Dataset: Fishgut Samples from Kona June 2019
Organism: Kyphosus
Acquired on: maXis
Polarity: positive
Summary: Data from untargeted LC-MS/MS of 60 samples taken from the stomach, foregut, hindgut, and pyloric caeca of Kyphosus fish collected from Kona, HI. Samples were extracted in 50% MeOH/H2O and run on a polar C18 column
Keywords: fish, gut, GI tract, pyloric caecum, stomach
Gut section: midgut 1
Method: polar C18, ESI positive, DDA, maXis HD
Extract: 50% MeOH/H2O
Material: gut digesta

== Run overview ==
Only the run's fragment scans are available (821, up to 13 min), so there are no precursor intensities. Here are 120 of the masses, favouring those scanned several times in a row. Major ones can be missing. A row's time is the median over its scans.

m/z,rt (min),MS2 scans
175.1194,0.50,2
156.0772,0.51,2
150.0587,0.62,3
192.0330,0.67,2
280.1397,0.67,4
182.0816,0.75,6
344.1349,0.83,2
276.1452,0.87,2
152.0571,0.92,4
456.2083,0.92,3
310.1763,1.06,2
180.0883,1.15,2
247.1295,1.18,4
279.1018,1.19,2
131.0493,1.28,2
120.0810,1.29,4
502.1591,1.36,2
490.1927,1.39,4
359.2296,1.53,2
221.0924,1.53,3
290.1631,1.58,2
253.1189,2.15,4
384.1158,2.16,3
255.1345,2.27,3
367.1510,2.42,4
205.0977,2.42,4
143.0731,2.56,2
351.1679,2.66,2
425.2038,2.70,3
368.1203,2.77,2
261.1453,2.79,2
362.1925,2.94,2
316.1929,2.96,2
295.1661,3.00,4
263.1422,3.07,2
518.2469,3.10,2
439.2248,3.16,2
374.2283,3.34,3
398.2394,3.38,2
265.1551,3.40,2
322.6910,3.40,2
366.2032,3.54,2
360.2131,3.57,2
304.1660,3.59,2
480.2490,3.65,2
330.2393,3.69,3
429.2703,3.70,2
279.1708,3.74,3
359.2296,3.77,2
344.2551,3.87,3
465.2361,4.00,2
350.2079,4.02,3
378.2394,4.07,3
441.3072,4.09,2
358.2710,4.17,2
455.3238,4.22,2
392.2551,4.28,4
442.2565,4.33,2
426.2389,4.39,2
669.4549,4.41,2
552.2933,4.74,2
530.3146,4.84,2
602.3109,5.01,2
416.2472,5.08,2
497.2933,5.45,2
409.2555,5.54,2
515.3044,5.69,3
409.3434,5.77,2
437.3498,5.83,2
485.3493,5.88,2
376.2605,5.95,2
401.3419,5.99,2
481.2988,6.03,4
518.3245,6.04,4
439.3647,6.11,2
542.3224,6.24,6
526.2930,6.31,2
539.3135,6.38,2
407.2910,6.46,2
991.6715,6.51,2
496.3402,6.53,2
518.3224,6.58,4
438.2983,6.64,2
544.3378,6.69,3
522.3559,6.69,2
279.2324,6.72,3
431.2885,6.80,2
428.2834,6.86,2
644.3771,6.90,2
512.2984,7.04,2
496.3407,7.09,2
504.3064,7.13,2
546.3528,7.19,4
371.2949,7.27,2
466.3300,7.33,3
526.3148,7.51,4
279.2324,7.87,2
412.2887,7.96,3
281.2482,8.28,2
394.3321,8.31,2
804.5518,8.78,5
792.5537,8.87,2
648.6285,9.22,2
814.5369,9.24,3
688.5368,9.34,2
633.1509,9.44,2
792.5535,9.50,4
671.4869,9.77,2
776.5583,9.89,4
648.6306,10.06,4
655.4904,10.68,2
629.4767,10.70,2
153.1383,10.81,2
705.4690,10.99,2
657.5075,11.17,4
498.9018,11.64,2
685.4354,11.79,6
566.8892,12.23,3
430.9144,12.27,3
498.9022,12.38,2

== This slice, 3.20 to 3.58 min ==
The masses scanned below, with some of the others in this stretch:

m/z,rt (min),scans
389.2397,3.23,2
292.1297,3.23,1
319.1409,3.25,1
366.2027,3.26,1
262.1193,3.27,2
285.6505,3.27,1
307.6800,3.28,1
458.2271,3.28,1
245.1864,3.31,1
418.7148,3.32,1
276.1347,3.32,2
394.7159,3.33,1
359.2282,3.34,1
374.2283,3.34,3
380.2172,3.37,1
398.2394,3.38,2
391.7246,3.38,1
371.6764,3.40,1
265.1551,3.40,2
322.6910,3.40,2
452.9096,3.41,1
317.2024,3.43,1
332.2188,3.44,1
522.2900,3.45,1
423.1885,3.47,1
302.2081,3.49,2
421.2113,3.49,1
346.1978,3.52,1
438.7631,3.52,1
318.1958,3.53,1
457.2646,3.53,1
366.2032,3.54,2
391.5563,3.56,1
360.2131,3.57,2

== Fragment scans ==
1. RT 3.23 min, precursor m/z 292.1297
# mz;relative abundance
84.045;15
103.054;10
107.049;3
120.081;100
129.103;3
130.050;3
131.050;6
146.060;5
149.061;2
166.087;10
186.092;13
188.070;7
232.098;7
Composition C14H18N3O4+; not identified further. (p = 0.97) Class: Carboxylic acids and derivatives. This scan alone may not settle the call.

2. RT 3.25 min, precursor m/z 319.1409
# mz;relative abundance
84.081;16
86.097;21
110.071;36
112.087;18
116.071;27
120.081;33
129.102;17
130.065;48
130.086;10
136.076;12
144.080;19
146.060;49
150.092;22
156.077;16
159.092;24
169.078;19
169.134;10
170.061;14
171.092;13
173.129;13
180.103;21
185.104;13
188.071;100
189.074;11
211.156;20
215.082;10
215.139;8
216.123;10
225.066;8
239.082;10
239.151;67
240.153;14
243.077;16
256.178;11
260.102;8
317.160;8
Fragment formulas: 188.071 C11H10NO2+, 146.060 C9H8NO+, 130.065 C9H8N+. Tentatively Asn-Trp, NC(=O)CC(N)C(=O)NC(Cc1c[nH]c2ccccc12)C(=O)O or a related isomer (C15H18N4O4, [M+H]+). (p = 0.64)

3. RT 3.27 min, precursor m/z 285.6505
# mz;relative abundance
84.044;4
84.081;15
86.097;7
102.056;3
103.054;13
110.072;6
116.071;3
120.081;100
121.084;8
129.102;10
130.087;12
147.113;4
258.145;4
By mass alone: 84.081 C5H10N+. No confident formula. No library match.

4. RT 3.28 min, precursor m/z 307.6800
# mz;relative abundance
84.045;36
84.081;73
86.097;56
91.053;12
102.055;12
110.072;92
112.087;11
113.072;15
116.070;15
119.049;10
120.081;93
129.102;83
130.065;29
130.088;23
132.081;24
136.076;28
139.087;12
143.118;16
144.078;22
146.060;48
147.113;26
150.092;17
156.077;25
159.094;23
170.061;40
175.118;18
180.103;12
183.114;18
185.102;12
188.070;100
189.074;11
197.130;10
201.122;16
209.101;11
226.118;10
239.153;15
By mass alone: 102.055 C4H8NO2+, 86.097 C5H12N+, 84.081 C5H10N+, 84.045 C4H6NO+. No confident formula. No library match.

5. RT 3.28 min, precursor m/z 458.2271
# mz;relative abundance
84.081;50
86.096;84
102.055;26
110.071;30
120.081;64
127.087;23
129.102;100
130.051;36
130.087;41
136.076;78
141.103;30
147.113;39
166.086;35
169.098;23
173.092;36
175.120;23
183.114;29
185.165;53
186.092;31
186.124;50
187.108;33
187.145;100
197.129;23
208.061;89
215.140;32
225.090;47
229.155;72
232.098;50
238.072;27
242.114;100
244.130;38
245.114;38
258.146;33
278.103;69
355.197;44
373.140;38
By mass alone: 173.092 C7H13N2O3+, 147.113 C6H15N2O2+, 130.087 C6H12NO2+, 86.096 C5H12N+, 84.081 C5H10N+. No confident formula. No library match.

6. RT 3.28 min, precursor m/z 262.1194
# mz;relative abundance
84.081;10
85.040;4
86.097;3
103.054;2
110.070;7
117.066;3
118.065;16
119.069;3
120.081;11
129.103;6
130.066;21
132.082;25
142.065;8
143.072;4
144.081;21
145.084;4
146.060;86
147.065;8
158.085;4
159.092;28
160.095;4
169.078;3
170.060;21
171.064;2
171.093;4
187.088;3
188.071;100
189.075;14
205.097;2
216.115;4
Peaks explained: 188.071 C11H10NO2+, 146.060 C9H8NO+. Likely Glycyl-tryptophan, NCC(=O)NC(Cc1c[nH]c2ccccc12)C(=O)O or a close isomer (C13H15N3O3, [M+H]+). (p = 0.71) Class: Carboxylic acids and derivatives.

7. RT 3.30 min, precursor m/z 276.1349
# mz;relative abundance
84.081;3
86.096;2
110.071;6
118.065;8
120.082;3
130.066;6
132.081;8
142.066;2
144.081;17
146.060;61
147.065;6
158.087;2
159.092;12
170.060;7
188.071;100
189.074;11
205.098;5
Fragments: 188.071 C11H10NO2+, 159.092 C10H11N2+, 146.060 C9H8NO+, 144.081 C10H10N+. Likely Alanyl-tryptophan, CC(N)C(=O)NC(Cc1c[nH]c2ccccc12)C(=O)O or a close isomer (C14H17N3O3, [M+H]+). (p = 0.71) Class: Carboxylic acids and derivatives.

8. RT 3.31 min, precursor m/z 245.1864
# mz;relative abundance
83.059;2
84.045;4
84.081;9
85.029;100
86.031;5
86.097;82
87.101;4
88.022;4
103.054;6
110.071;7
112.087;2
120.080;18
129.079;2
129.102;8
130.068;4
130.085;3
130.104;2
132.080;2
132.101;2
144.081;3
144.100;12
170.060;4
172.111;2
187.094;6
Ion formula probably C12H25N2O3+. (p = 0.73) Class: Carboxylic acids and derivatives. This scan alone may not settle the call.

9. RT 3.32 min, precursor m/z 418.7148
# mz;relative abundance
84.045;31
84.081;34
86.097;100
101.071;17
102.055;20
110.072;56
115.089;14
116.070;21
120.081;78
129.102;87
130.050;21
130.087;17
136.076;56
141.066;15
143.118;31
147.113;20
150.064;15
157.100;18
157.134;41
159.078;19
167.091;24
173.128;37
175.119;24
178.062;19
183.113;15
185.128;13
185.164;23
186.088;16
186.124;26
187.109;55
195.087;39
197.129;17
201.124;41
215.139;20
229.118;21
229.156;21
By mass alone: 157.134 C8H17N2O+, 116.070 C5H10NO2+, 86.097 C5H12N+, 84.081 C5H10N+, 84.045 C4H6NO+. No confident formula. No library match.

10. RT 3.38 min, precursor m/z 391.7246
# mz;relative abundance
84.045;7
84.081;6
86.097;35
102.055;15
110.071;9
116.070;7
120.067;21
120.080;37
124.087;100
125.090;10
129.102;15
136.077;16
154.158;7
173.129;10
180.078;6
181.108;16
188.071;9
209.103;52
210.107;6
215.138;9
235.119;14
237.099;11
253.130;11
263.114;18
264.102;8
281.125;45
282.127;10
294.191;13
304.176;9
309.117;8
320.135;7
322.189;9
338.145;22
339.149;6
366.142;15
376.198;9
By mass alone: 136.077 C8H10NO+, 124.087 C6H10N3+, 110.071 C5H8N3+, 102.055 C4H8NO2+, 86.097 C5H12N+. No confident formula. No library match.

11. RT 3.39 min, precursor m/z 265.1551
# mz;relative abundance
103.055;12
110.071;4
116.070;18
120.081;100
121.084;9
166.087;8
Assigned ions: 166.087 C9H12NO2+, 116.070 C5H10NO2+, 103.055 C8H7+. Ion C14H21N2O3+, likely [M+H]+ of C14H20N2O3; structure open. (p = 0.99) Class: Carboxylic acids and derivatives.

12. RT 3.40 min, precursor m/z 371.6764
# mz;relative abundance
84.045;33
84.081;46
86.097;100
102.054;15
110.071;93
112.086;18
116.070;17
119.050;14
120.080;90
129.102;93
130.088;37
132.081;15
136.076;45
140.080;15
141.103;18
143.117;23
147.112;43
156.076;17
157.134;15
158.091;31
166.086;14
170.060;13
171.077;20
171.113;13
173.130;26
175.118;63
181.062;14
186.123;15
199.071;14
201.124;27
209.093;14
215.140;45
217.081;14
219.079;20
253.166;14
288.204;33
By mass alone: 136.076 C8H10NO+, 110.071 C5H8N3+, 86.097 C5H12N+, 84.081 C5H10N+, 84.045 C4H6NO+. No confident formula. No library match.

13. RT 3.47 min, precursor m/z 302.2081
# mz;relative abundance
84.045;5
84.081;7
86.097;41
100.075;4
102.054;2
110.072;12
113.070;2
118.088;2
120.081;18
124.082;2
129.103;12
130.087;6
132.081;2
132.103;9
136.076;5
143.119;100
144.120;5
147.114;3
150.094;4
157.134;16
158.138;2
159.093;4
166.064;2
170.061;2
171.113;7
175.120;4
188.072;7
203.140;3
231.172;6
Fragments: 171.113 C8H15N2O2+, 157.134 C8H17N2O+, 143.119 C7H15N2O+, 132.103 C6H14NO2+, 110.072 C5H8N3+, 86.097 C5H12N+. Ion C14H28N3O4+, likely [M+H]+ of C14H27N3O4; structure open. (p = 0.95)

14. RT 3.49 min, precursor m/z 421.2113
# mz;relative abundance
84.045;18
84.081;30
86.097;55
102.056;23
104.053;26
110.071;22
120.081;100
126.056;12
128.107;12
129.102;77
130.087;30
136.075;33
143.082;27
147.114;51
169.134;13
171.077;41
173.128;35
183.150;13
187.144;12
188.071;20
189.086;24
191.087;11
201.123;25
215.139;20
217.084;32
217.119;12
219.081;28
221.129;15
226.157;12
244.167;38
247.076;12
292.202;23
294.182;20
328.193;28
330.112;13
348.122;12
By mass alone: 171.077 C7H11N2O3+, 143.082 C6H11N2O2+, 130.087 C6H12NO2+, 86.097 C5H12N+, 84.081 C5H10N+. No confident formula. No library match.

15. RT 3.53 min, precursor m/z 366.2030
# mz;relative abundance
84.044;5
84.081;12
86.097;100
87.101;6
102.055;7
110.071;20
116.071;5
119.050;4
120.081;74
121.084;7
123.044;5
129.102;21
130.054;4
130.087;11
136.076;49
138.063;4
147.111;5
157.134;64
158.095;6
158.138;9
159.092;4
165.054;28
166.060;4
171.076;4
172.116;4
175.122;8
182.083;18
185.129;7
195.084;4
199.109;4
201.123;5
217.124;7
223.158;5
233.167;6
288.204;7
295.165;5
Fragment formulas: 157.134 C8H17N2O+, 136.076 C8H10NO+, 110.071 C5H8N3+, 86.097 C5H12N+. Tentatively Ala-Leu-Tyr, CC(C)CC(NC(=O)C(C)N)C(=O)NC(Cc1ccc(O)cc1)C(=O)O or a related isomer (C18H27N3O5, [M+H]+). (p = 0.51).
Structure candidates for C18H27N3O5 [M+H]+, most likely first:
Ala-Leu-Tyr, CC(C)CC(NC(=O)C(C)N)C(=O)NC(Cc1ccc(O)cc1)C(=O)O (0.06)
Leu-Ala-Tyr, CC(C)CC(N)C(=O)NC(C)C(=O)NC(Cc1ccc(O)cc1)C(=O)O (0.06)
Ile-Ala-Tyr, CCC(C)C(N)C(=O)NC(C)C(=O)NC(Cc1ccc(O)cc1)C(=O)O (0.05)
Ala-Ile-Tyr, CCC(C)C(NC(=O)C(C)N)C(=O)NC(Cc1ccc(O)cc1)C(=O)O (0.04)
not listed (0.79)

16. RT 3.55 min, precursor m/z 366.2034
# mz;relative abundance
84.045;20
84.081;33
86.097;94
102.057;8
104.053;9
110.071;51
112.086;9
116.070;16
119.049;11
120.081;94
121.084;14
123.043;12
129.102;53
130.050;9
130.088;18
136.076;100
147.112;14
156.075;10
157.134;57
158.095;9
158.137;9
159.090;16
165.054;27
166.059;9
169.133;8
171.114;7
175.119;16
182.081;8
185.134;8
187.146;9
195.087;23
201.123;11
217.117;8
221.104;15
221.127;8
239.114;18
Fragments: 157.134 C8H17N2O+, 136.076 C8H10NO+, 86.097 C5H12N+. Tentatively Ala-Leu-Tyr, CC(C)CC(NC(=O)C(C)N)C(=O)NC(Cc1ccc(O)cc1)C(=O)O or a related isomer (C18H27N3O5, [M+H]+). (p = 0.50).
Structure candidates for C18H27N3O5 [M+H]+, most likely first:
Ala-Leu-Tyr, CC(C)CC(NC(=O)C(C)N)C(=O)NC(Cc1ccc(O)cc1)C(=O)O (0.06)
Leu-Ala-Tyr, CC(C)CC(N)C(=O)NC(C)C(=O)NC(Cc1ccc(O)cc1)C(=O)O (0.06)
Ile-Ala-Tyr, CCC(C)C(N)C(=O)NC(C)C(=O)NC(Cc1ccc(O)cc1)C(=O)O (0.05)
Ala-Ile-Tyr, CCC(C)C(NC(=O)C(C)N)C(=O)NC(Cc1ccc(O)cc1)C(=O)O (0.04)
not listed (0.79)

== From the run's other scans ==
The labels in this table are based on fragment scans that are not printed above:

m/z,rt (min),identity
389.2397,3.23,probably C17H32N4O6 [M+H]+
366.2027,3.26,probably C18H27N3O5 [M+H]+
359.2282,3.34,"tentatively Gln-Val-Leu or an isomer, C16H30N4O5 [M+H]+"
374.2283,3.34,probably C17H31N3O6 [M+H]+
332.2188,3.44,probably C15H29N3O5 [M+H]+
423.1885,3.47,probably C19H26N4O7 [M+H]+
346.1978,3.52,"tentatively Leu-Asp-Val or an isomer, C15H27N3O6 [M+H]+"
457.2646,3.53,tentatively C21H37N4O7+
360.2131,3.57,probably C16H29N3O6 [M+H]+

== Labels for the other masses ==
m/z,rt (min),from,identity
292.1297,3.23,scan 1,probably C14H18N3O4+
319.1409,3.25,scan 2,"tentatively Asn-Trp or an isomer, C15H18N4O4 [M+H]+"
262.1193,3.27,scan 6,"likely Glycyl-tryptophan or an isomer, C13H15N3O3 [M+H]+"
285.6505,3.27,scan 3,unlabelled
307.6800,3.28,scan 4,unlabelled
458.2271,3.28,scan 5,unlabelled
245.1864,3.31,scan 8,tentatively C12H25N2O3+
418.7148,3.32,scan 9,unlabelled
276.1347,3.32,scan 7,"likely Alanyl-tryptophan or an isomer, C14H17N3O3 [M+H]+"
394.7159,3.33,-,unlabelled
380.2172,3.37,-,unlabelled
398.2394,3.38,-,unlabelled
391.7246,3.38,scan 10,unlabelled
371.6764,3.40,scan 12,unlabelled
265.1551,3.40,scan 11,probably C14H20N2O3 [M+H]+
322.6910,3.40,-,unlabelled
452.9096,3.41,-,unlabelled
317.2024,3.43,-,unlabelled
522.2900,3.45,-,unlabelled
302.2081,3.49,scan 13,probably C14H27N3O4 [M+H]+
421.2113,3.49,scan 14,unlabelled
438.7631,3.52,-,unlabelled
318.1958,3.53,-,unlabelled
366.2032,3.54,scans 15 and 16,"tentatively Ala-Leu-Tyr or an isomer, C18H27N3O5 [M+H]+"
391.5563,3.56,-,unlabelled